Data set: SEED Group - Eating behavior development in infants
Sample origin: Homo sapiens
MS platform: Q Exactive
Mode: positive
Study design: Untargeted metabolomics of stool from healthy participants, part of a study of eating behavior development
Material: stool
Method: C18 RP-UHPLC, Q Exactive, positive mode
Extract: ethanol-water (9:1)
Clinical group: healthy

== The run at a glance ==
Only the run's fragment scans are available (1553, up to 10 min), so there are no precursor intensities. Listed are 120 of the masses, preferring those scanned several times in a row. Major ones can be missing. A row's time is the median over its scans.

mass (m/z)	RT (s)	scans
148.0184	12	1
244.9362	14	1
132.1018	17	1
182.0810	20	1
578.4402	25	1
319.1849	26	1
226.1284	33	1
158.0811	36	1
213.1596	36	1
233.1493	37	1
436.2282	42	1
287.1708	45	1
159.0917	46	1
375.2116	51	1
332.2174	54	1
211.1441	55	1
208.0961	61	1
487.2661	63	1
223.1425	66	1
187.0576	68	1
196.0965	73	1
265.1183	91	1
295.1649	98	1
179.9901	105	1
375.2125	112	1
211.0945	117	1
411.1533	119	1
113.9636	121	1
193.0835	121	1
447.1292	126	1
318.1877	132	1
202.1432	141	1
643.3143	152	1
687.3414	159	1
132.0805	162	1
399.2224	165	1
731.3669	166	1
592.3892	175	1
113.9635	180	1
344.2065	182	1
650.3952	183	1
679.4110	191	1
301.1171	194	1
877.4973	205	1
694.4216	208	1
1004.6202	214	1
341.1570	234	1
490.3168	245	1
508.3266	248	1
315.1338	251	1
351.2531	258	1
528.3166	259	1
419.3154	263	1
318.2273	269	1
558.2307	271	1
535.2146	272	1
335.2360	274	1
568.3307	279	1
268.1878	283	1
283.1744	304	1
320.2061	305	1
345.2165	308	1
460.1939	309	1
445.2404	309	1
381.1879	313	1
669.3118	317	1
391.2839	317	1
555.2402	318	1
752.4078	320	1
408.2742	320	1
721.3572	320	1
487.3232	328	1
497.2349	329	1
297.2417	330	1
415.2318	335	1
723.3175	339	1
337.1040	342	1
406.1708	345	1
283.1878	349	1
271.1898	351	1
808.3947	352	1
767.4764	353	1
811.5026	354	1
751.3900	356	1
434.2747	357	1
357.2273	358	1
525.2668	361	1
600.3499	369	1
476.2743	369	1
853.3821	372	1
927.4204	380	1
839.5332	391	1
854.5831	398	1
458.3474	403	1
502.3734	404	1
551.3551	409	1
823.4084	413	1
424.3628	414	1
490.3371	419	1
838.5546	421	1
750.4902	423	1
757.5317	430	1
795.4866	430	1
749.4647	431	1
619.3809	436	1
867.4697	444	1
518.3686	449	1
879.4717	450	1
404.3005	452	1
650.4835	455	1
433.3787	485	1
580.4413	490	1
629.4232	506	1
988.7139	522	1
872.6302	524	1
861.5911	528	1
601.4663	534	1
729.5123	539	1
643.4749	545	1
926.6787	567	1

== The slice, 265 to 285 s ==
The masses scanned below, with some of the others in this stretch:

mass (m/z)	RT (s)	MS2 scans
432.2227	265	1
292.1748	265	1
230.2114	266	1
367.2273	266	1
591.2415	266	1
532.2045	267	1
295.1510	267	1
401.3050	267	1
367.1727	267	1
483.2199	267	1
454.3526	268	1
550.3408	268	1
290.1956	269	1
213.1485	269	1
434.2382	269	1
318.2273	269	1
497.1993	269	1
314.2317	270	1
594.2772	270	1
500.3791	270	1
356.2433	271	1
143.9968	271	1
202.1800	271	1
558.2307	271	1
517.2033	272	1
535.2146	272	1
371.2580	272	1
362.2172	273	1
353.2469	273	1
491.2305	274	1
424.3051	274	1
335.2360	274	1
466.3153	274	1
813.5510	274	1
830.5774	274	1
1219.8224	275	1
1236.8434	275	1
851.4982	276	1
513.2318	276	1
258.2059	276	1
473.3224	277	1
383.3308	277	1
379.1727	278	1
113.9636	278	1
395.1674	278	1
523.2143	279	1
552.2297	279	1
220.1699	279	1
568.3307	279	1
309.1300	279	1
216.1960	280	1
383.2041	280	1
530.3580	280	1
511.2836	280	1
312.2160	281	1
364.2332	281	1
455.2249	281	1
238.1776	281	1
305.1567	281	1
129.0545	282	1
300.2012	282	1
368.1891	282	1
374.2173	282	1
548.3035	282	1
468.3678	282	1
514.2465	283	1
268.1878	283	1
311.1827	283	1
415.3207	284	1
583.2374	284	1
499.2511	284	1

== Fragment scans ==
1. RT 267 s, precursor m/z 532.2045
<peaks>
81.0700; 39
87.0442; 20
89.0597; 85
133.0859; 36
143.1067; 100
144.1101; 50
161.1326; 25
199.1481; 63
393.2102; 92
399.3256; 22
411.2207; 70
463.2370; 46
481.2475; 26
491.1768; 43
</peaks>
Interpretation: By mass alone: 161.1326 C12H17+, 143.1067 C8H15O2+, 89.0597 C4H9O2+, 87.0442 C4H7O2+, 81.0700 C6H9+. No formula scored well. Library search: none.

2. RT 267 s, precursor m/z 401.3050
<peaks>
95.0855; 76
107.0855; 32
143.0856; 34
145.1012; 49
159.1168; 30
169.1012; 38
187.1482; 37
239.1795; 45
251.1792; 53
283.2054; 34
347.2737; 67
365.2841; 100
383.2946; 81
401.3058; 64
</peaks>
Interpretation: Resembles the [M+H-2H2O]+ spectrum of 5beta-Bufol (CC(CCCC(C)(O)CO)C1CCC2C3C(O)CC4CC(O)CCC4(C)C3CC(O)C12C, m/z 417.3363); the precursor differs by -CH4. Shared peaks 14, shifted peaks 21. That gives C26H41O3+. The formula is firmer than the structure.
Assigned peaks: 401.3058 = C26H41O3+ precursor; 383.2946 = C26H39O2+ (loss of H2O); 365.2841 = C26H37O+ (loss of 2 H2O); 347.2737 = C26H35+ (loss of 3 H2O); 283.2054 = C20H27O+; 239.1795 = C18H23+; 187.1482 = C14H19+; 169.1012 = C13H13+; 159.1168 = C12H15+; 145.1012 = C11H13+; 143.0856 = C11H11+; 107.0855 = C8H11+; 95.0855 = C7H11+

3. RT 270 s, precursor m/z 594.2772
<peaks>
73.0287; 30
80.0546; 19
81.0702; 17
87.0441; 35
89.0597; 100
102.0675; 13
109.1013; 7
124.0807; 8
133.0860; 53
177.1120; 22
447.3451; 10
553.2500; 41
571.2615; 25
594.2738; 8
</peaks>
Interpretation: By mass alone: 109.1013 C8H13+, 89.0597 C4H9O2+, 87.0441 C4H7O2+, 81.0702 C6H9+, 73.0287 C3H5O2+. Ranked ion formulas (unconfirmed): C26H44NO14+, score 0.27. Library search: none.

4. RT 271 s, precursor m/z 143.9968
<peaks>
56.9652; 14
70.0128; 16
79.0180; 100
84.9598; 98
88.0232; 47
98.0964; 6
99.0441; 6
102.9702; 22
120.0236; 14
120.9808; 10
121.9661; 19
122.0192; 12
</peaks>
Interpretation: By mass alone: 79.0180 C5H3O+. No formula scored well. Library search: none.

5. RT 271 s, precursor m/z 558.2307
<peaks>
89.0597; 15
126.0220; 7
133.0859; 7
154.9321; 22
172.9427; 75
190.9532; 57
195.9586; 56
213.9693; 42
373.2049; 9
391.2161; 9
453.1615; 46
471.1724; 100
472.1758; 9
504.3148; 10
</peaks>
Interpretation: By mass alone: 89.0597 C4H9O2+. No formula scored well. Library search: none.

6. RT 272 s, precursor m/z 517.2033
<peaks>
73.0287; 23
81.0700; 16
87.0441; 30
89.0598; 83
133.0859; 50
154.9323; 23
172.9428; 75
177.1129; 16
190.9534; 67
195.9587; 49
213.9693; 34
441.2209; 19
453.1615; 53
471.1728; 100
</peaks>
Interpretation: By mass alone: 89.0598 C4H9O2+, 87.0441 C4H7O2+, 81.0700 C6H9+, 73.0287 C3H5O2+. No formula scored well. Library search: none.

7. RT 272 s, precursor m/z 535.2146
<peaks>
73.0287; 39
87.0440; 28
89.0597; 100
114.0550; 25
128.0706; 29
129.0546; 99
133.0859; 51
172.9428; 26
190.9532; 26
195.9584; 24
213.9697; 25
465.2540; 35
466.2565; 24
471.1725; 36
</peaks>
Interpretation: By mass alone: 129.0546 C6H9O3+, 128.0706 C6H10NO2+, 114.0550 C5H8NO2+, 89.0597 C4H9O2+, 87.0440 C4H7O2+, 73.0287 C3H5O2+. No formula scored well. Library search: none.

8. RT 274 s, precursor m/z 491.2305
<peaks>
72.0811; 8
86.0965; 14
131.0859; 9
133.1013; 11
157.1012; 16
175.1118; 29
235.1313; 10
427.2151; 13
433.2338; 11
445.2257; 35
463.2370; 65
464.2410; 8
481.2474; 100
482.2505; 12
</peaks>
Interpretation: Precursor loses CO to 463.2370, CH2O2 to 445.2257, CH2O2 + H2O to 427.2151. By mass alone: 157.1012 C12H13+, 131.0859 C10H11+, 86.0965 C5H12N+, 72.0811 C4H10N+. No formula scored well. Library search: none.

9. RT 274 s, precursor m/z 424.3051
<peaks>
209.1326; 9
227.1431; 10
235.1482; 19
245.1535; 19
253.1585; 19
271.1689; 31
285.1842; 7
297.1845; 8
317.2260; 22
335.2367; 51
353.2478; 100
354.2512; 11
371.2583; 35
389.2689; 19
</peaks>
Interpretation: Tentatively 7-Ketodeoxycholic acid, CC(CCC(=O)O)C1CCC2C3C(=O)CC4CC(O)CCC4(C)C3CC(O)C12C (C24H38O5, [M+NH4]+). Class: Steroids and steroid derivatives.
Chance of each structure for C24H38O5 [M+NH4]+: 67% 7-Ketodeoxycholic acid, CC(CCC(=O)O)C1CCC2C3C(=O)CC4CC(O)CCC4(C)C3CC(O)C12C; 33% not listed
Assigned peaks: 389.2689 = C24H37O4+ (loss of H2O + NH3); 371.2583 = C24H35O3+ (loss of 2 H2O + NH3); 353.2478 = C24H33O2+; 335.2367 = C24H31O+; 227.1431 = C16H19O+; 209.1326 = C16H17+

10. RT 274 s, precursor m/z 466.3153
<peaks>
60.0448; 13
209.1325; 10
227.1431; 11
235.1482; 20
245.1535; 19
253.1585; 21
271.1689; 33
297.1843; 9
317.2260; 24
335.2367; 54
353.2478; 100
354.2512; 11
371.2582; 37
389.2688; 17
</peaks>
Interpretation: C26H44NO6+; most likely C26H40O6 as [M+NH4]+. No structure assigned. Class: Steroids and steroid derivatives.
Assigned peaks: 389.2688 = C24H37O4+ (loss of C2H7NO2); 371.2582 = C24H35O3+; 353.2478 = C24H33O2+; 335.2367 = C24H31O+; 317.2260 = C24H29+; 253.1585 = C18H21O+; 245.1535 = C16H21O2+; 235.1482 = C18H19+; 227.1431 = C16H19O+; 209.1325 = C16H17+

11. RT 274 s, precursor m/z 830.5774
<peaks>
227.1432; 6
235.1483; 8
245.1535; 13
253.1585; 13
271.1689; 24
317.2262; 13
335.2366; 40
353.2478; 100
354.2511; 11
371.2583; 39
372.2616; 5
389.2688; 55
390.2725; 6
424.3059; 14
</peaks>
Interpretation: Comes out with scan 9, and together they fit one molecule, C24H38O5, as [M+NH4]+ there and [2M+NH4]+ here. Without that clue: [2M+NH4]+ of C24H38O5; a weak lead is CC(CCC(=O)O)C1CCC2C3C(O)C(=O)C4CC(O)CCC4(C)C3CCC12C or something close to it. Class: Steroids and steroid derivatives. This ion alone may not settle the call.
Assigned peaks: 424.3059 = C24H42NO5+; 389.2688 = C24H37O4+; 371.2583 = C24H35O3+; 353.2478 = C24H33O2+; 335.2366 = C24H31O+; 317.2262 = C24H29+; 271.1689 = C18H23O2+; 253.1585 = C18H21O+; 245.1535 = C16H21O2+; 235.1483 = C18H19+; 227.1432 = C16H19O+

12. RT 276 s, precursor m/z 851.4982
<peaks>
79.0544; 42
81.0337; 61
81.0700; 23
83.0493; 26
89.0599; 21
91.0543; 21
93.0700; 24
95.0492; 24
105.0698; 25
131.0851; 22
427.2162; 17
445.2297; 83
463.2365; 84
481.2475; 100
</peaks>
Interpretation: By mass alone: 131.0851 C10H11+, 105.0698 C8H9+, 95.0492 C6H7O+, 93.0700 C7H9+, 91.0543 C7H7+, 89.0599 C4H9O2+, 83.0493 C5H7O+, 81.0700 C6H9+, 81.0337 C5H5O+, 79.0544 C6H7+. No formula scored well. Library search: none.

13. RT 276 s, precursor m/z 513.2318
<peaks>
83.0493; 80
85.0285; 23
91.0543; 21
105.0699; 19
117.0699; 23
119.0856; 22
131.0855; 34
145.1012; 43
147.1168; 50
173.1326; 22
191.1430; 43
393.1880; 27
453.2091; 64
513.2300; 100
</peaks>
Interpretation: Best ion formula, uncertain: C23H38NaO11+. This scan alone may not settle the call.
Assigned peaks: 513.2300 = C23H38NaO11+ precursor; 453.2091 = C21H34NaO9+ (loss of C2H4O2); 393.1880 = C19H30NaO7+; 191.1430 = C13H19O+; 173.1326 = C13H17+; 147.1168 = C11H15+; 145.1012 = C11H13+; 131.0855 = C10H11+; 119.0856 = C9H11+; 117.0699 = C9H9+; 105.0699 = C8H9+; 91.0543 = C7H7+; 85.0285 = C4H5O2+; 83.0493 = C5H7O+

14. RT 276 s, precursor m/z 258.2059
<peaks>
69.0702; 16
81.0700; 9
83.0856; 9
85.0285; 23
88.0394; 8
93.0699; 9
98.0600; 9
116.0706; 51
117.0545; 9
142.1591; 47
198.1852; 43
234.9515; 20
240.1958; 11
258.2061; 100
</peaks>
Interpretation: Ion formula C14H28NO3+; adduct and structure open.
Assigned peaks: 258.2061 = C14H28NO3+ precursor; 240.1958 = C14H26NO2+ (loss of H2O); 198.1852 = C12H24NO+ (loss of C2H4O2); 142.1591 = C9H20N+; 117.0545 = C5H9O3+; 116.0706 = C5H10NO2+; 98.0600 = C5H8NO+; 93.0699 = C7H9+; 88.0394 = C3H6NO2+; 85.0285 = C4H5O2+; 83.0856 = C6H11+; 81.0700 = C6H9+; 69.0702 = C5H9+

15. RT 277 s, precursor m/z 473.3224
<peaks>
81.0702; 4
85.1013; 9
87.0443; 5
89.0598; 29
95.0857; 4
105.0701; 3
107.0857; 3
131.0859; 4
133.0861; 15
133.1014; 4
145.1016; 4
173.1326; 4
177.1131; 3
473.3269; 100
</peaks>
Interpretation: By mass alone: 173.1326 C13H17+, 145.1016 C11H13+, 131.0859 C10H11+, 107.0857 C8H11+, 105.0701 C8H9+, 95.0857 C7H11+, 89.0598 C4H9O2+, 87.0443 C4H7O2+, 85.1013 C6H13+, 81.0702 C6H9+. Ranked ion formulas (unconfirmed): C24H45N2O7+, score 0.34. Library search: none.

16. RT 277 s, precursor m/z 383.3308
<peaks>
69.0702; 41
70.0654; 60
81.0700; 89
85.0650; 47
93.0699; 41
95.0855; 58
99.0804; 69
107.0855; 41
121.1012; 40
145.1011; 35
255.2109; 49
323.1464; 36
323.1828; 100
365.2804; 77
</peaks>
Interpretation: By mass alone: 145.1011 C11H13+, 121.1012 C9H13+, 107.0855 C8H11+, 99.0804 C6H11O+, 95.0855 C7H11+, 93.0699 C7H9+, 85.0650 C5H9O+, 81.0700 C6H9+, 70.0654 C4H8N+, 69.0702 C5H9+. No formula scored well. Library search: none.

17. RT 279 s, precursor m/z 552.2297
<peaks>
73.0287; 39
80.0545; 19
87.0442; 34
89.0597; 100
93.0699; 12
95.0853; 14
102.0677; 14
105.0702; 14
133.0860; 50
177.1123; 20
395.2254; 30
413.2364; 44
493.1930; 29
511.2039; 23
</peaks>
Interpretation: By mass alone: 105.0702 C8H9+, 95.0853 C7H11+, 93.0699 C7H9+, 89.0597 C4H9O2+, 87.0442 C4H7O2+, 73.0287 C3H5O2+. No formula scored well. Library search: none.

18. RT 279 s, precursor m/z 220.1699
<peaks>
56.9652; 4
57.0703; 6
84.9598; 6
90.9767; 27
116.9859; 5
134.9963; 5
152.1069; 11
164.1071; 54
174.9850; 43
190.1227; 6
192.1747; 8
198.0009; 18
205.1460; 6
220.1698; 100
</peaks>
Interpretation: C14H22NO+; most likely C14H21NO as [M+H]+. No structure assigned.

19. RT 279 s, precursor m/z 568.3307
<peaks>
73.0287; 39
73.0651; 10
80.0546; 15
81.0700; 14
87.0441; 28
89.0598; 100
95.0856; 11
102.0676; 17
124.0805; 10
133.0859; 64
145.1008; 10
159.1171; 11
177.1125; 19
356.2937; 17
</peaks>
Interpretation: By mass alone: 159.1171 C12H15+, 145.1008 C11H13+, 95.0856 C7H11+, 89.0598 C4H9O2+, 87.0441 C4H7O2+, 81.0700 C6H9+, 73.0651 C4H9O+, 73.0287 C3H5O2+. Ranked ion formulas (unconfirmed): C30H50NO7S+, score 0.39; C26H50NO12+, score 0.21. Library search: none.

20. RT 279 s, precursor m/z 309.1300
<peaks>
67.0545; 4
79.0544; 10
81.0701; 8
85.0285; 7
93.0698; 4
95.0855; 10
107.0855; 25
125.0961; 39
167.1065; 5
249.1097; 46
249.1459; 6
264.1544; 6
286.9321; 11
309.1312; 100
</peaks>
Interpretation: C14H22NaO6+; most likely C14H22O6 as [M+Na]+. No structure assigned. This scan alone may not settle the call.
Assigned peaks: 309.1312 = C14H22NaO6+ precursor; 249.1097 = C12H18NaO4+ (loss of C2H4O2); 167.1065 = C10H15O2+; 125.0961 = C8H13O+; 107.0855 = C8H11+; 95.0855 = C7H11+; 93.0698 = C7H9+; 85.0285 = C4H5O2+; 81.0701 = C6H9+; 79.0544 = C6H7+; 67.0545 = C5H7+

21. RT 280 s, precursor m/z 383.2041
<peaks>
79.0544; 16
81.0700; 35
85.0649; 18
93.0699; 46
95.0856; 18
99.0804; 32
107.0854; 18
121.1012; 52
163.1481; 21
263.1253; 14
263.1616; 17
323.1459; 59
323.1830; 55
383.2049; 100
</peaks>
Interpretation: Precursor loses C2H4O2 to 323.1830. By mass alone: 163.1481 C12H19+, 121.1012 C9H13+, 107.0854 C8H11+, 99.0804 C6H11O+, 95.0856 C7H11+, 93.0699 C7H9+, 85.0649 C5H9O+, 81.0700 C6H9+, 79.0544 C6H7+. No formula scored well. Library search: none.

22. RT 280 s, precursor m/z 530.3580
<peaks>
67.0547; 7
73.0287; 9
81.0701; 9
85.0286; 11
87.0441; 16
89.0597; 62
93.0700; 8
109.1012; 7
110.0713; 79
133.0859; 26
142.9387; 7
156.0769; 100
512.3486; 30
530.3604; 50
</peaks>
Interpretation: Best ion formula, uncertain: C30H48N3O5+. This ion alone may not settle the call.
Assigned peaks: 530.3604 = C30H48N3O5+ precursor; 512.3486 = C30H46N3O4+ (loss of H2O); 156.0769 = C6H10N3O2+; 110.0713 = C5H8N3+; 109.1012 = C8H13+; 93.0700 = C7H9+; 87.0441 = C4H7O2+; 85.0286 = C4H5O2+; 81.0701 = C6H9+; 73.0287 = C3H5O2+; 67.0547 = C5H7+

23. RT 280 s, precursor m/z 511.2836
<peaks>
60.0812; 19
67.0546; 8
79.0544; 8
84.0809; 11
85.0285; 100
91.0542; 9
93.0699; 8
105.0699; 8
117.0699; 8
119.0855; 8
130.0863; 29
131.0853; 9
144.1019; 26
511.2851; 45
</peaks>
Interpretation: Ranked ion formulas (unconfirmed): C26H43N2O6S+, score 0.54. If C26H43N2O6S+: assigned ions: 144.1019 C7H14NO2+, 131.0853 C10H11+, 130.0863 C6H12NO2+, 119.0855 C9H11+, 117.0699 C9H9+, 105.0699 C8H9+, 93.0699 C7H9+, 91.0542 C7H7+, 85.0285 C4H5O2+, 84.0809 C5H10N+, 79.0544 C6H7+, 67.0546 C5H7+, 60.0812 C3H10N+. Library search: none.

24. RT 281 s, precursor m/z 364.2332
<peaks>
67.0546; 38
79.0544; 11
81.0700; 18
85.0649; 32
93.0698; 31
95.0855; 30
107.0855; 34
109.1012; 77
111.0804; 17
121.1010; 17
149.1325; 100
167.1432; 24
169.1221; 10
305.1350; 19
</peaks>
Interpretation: C17H34NO7+; most likely C17H30O7 as [M+NH4]+. No structure assigned.
Assigned peaks: 169.1221 = C10H17O2+; 167.1432 = C11H19O+; 149.1325 = C11H17+; 121.1010 = C9H13+; 111.0804 = C7H11O+; 109.1012 = C8H13+; 107.0855 = C8H11+; 95.0855 = C7H11+; 93.0698 = C7H9+; 85.0649 = C5H9O+; 81.0700 = C6H9+; 79.0544 = C6H7+; 67.0546 = C5H7+

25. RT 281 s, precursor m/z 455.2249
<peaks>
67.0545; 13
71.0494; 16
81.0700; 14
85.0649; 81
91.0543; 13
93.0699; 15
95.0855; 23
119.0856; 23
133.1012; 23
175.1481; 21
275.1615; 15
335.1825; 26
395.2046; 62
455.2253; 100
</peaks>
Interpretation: C21H36NaO9+; most likely C21H36O9 as [M+Na]+. No structure assigned.
Assigned peaks: 455.2253 = C21H36NaO9+ precursor; 395.2046 = C19H32NaO7+ (loss of C2H4O2); 335.1825 = C17H28NaO5+; 275.1615 = C15H24NaO3+; 175.1481 = C13H19+; 119.0856 = C9H11+; 95.0855 = C7H11+; 93.0699 = C7H9+; 91.0543 = C7H7+; 85.0649 = C5H9O+; 81.0700 = C6H9+; 71.0494 = C4H7O+; 67.0545 = C5H7+

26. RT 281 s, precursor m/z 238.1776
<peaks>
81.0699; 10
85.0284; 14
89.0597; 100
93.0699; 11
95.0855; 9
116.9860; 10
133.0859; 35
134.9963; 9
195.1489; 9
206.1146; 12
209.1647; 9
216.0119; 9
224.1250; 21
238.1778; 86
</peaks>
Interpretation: C12H25NNaO2+; most likely C12H25NO2 as [M+Na]+. No structure assigned. This ion alone may not settle the call.
Assigned peaks: 238.1778 = C12H25NNaO2+ precursor; 95.0855 = C7H11+; 93.0699 = C7H9+; 85.0284 = C4H5O2+; 81.0699 = C6H9+

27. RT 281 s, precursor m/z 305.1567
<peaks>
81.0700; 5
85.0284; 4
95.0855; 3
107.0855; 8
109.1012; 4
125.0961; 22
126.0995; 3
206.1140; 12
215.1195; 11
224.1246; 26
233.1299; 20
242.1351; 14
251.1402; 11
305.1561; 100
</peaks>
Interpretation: Likely Hexaethylene glycol, OCCOCCOCCOCCOCCOCCO (C12H26O7, [M+Na]+). This ion alone may not settle the call.
Assigned peaks: 305.1561 = C12H26NaO7+ precursor; 125.0961 = C8H13O+; 109.1012 = C8H13+; 107.0855 = C8H11+; 95.0855 = C7H11+; 85.0284 = C4H5O2+; 81.0700 = C6H9+

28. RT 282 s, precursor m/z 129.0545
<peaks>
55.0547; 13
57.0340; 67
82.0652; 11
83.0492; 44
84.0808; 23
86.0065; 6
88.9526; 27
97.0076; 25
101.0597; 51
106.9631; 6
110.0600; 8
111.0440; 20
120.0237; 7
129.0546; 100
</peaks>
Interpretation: Precursor loses H2O to 111.0440, CO to 101.0597, CH2O2 to 83.0492, C2H2O3 to 55.0547. By mass alone: 111.0440 C6H7O2+, 101.0597 C5H9O2+, 83.0492 C5H7O+, 57.0340 C3H5O+, 55.0547 C4H7+. No formula scored well. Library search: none.

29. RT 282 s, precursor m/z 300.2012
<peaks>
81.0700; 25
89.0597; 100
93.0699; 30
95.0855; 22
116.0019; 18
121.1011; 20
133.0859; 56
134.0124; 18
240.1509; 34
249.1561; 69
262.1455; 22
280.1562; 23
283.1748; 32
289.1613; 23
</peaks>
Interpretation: Best ion formula, uncertain: C12H30NO7+.
Assigned peaks: 283.1748 = C12H27O7+ (loss of NH3); 121.1011 = C9H13+; 95.0855 = C7H11+; 93.0699 = C7H9+; 89.0597 = C4H9O2+; 81.0700 = C6H9+

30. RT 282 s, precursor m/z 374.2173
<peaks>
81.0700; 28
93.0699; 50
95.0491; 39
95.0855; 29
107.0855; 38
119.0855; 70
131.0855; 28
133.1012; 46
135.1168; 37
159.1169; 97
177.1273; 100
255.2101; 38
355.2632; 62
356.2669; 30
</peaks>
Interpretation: C18H32NO7+; most likely C18H28O7 as [M+NH4]+. No structure assigned.
Assigned peaks: 177.1273 = C12H17O+; 159.1169 = C12H15+; 135.1168 = C10H15+; 131.0855 = C10H11+; 119.0855 = C9H11+; 107.0855 = C8H11+; 95.0855 = C7H11+; 95.0491 = C6H7O+; 93.0699 = C7H9+; 81.0700 = C6H9+

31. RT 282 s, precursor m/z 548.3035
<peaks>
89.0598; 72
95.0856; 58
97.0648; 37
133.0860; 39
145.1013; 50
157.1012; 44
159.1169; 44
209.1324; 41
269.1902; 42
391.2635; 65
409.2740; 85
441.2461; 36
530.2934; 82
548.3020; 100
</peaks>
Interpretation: Ion formula C30H46NO6S+; adduct and structure open.
Assigned peaks: 548.3020 = C30H46NO6S+ precursor; 530.2934 = C30H44NO5S+ (loss of H2O); 441.2461 = C27H37O3S+; 409.2740 = C27H37O3+; 391.2635 = C27H35O2+; 269.1902 = C19H25O+; 209.1324 = C16H17+; 159.1169 = C12H15+; 157.1012 = C12H13+; 145.1013 = C11H13+; 97.0648 = C6H9O+; 95.0856 = C7H11+

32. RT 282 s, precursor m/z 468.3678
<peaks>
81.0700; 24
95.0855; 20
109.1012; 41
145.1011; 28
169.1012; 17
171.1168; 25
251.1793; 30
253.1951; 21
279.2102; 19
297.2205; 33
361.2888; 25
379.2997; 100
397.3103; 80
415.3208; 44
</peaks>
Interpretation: C27H50NO5+; most likely C27H46O5 as [M+NH4]+. No structure assigned. Class: Steroids and steroid derivatives.
Assigned peaks: 415.3208 = C27H43O3+ (loss of 2 H2O + NH3); 397.3103 = C27H41O2+; 379.2997 = C27H39O+; 253.1951 = C19H25+; 251.1793 = C19H23+; 171.1168 = C13H15+; 169.1012 = C13H13+; 145.1011 = C11H13+; 109.1012 = C8H13+; 95.0855 = C7H11+; 81.0700 = C6H9+

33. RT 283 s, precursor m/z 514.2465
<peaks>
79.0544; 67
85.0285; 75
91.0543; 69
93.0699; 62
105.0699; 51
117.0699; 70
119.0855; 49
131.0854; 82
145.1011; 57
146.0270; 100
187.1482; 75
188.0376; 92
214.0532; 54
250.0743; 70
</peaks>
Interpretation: Best ion formula, uncertain: C25H40NO8S+. This ion alone may not settle the call.
Assigned peaks: 250.0743 = C9H16NO5S+; 214.0532 = C9H12NO3S+; 188.0376 = C7H10NO3S+; 187.1482 = C14H19+; 146.0270 = C5H8NO2S+; 145.1011 = C11H13+; 131.0854 = C10H11+; 119.0855 = C9H11+; 117.0699 = C9H9+; 105.0699 = C8H9+; 93.0699 = C7H9+; 91.0543 = C7H7+; 85.0285 = C4H5O2+; 79.0544 = C6H7+

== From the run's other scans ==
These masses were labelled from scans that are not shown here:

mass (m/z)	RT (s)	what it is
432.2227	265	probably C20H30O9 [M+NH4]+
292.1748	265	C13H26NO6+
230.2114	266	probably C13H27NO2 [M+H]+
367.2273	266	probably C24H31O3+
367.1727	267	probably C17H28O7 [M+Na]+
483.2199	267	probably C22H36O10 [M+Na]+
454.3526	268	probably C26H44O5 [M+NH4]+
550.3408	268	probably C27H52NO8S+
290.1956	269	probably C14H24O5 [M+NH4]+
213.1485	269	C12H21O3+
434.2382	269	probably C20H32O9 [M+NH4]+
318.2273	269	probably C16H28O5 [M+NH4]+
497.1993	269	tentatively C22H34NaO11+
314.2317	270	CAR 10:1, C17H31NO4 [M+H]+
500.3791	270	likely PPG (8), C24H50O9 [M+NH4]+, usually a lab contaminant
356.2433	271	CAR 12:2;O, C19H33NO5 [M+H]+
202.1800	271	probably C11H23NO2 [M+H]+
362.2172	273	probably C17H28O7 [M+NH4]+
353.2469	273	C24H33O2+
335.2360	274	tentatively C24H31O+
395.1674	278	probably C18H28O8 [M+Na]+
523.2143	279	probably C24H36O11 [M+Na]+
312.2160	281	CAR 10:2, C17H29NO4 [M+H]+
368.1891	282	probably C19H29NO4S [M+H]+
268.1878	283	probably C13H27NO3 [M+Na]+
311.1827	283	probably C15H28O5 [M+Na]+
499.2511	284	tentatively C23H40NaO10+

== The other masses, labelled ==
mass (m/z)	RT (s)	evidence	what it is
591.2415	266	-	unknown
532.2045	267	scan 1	unknown
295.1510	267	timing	probably [M+Na]+ of the molecule that gives 290.1956 (C14H24O5)
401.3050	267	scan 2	C26H41O3+
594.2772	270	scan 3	unknown
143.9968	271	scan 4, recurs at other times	unknown (perhaps background, or a peak's tail)
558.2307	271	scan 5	unknown
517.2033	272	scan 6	unknown
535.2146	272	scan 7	unknown
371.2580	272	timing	probably [M+H-2H2O]+ of the molecule that gives 424.3051 (tentatively 7-Ketodeoxycholic acid)
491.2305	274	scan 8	unknown
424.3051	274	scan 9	tentatively 7-Ketodeoxycholic acid, C24H38O5 [M+NH4]+
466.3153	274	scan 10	probably C26H40O6 [M+NH4]+
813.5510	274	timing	probably [2M+H]+ of the molecule that gives 424.3051 (tentatively 7-Ketodeoxycholic acid)
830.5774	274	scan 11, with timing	tentatively CC(CCC(=O)O)C1CCC2C3C(O)C(=O)C4CC(O)CCC4(C)C3CCC12C or an isomer, C24H38O5 [2M+NH4]+, though it may just be [2M+NH4]+ of the molecule that gives 424.3051 (tentatively 7-Ketodeoxycholic acid)
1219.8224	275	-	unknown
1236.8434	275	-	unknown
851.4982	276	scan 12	unknown
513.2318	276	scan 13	tentatively C23H38NaO11+
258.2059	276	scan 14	C14H28NO3+
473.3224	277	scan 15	unknown
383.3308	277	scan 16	unknown
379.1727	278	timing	probably [M+Na]+ of the molecule that gives 374.2173 (C18H28O7)
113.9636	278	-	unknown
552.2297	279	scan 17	unknown
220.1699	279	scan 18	probably C14H21NO [M+H]+
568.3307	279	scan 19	unknown
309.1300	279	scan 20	probably C14H22O6 [M+Na]+
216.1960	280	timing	probably [M+H]+ of the molecule that gives 238.1776 (C12H25NO2)
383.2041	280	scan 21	unknown
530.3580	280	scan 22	tentatively C30H48N3O5+
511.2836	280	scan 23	unknown
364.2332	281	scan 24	probably C17H30O7 [M+NH4]+
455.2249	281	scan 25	probably C21H36O9 [M+Na]+
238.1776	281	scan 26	probably C12H25NO2 [M+Na]+
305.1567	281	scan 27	likely Hexaethylene glycol, C12H26O7 [M+Na]+, usually a lab contaminant
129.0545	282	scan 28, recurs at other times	unknown (perhaps background, or a peak's tail)
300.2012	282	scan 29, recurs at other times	tentatively C12H30NO7+ (perhaps background, or a peak's tail)
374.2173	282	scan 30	probably C18H28O7 [M+NH4]+
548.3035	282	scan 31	C30H46NO6S+
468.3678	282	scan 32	probably C27H46O5 [M+NH4]+
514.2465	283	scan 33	tentatively C25H40NO8S+
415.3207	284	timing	probably [M+H-2H2O]+ of the molecule that gives 468.3678 (C27H46O5)
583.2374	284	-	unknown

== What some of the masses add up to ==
- At 269 s, 2 masses probably come from one molecule, C14H24O5: 290.1956 [M+NH4]+ and 295.1510 [M+Na]+.
- At 274 s, 3 masses probably come from one molecule, tentatively 7-Ketodeoxycholic acid (C24H38O5): 424.3051 [M+NH4]+, 371.2580 [M+H-2H2O]+ and 813.5510 [2M+H]+.
- At 281 s, 2 masses probably come from one molecule, C12H25NO2: 238.1776 [M+Na]+ and 216.1960 [M+H]+.
- At 282 s, 2 masses probably come from one molecule, C18H28O7: 374.2173 [M+NH4]+ and 379.1727 [M+Na]+.
- At 282 s, 2 masses probably come from one molecule, C27H46O5: 468.3678 [M+NH4]+ and 415.3207 [M+H-2H2O]+.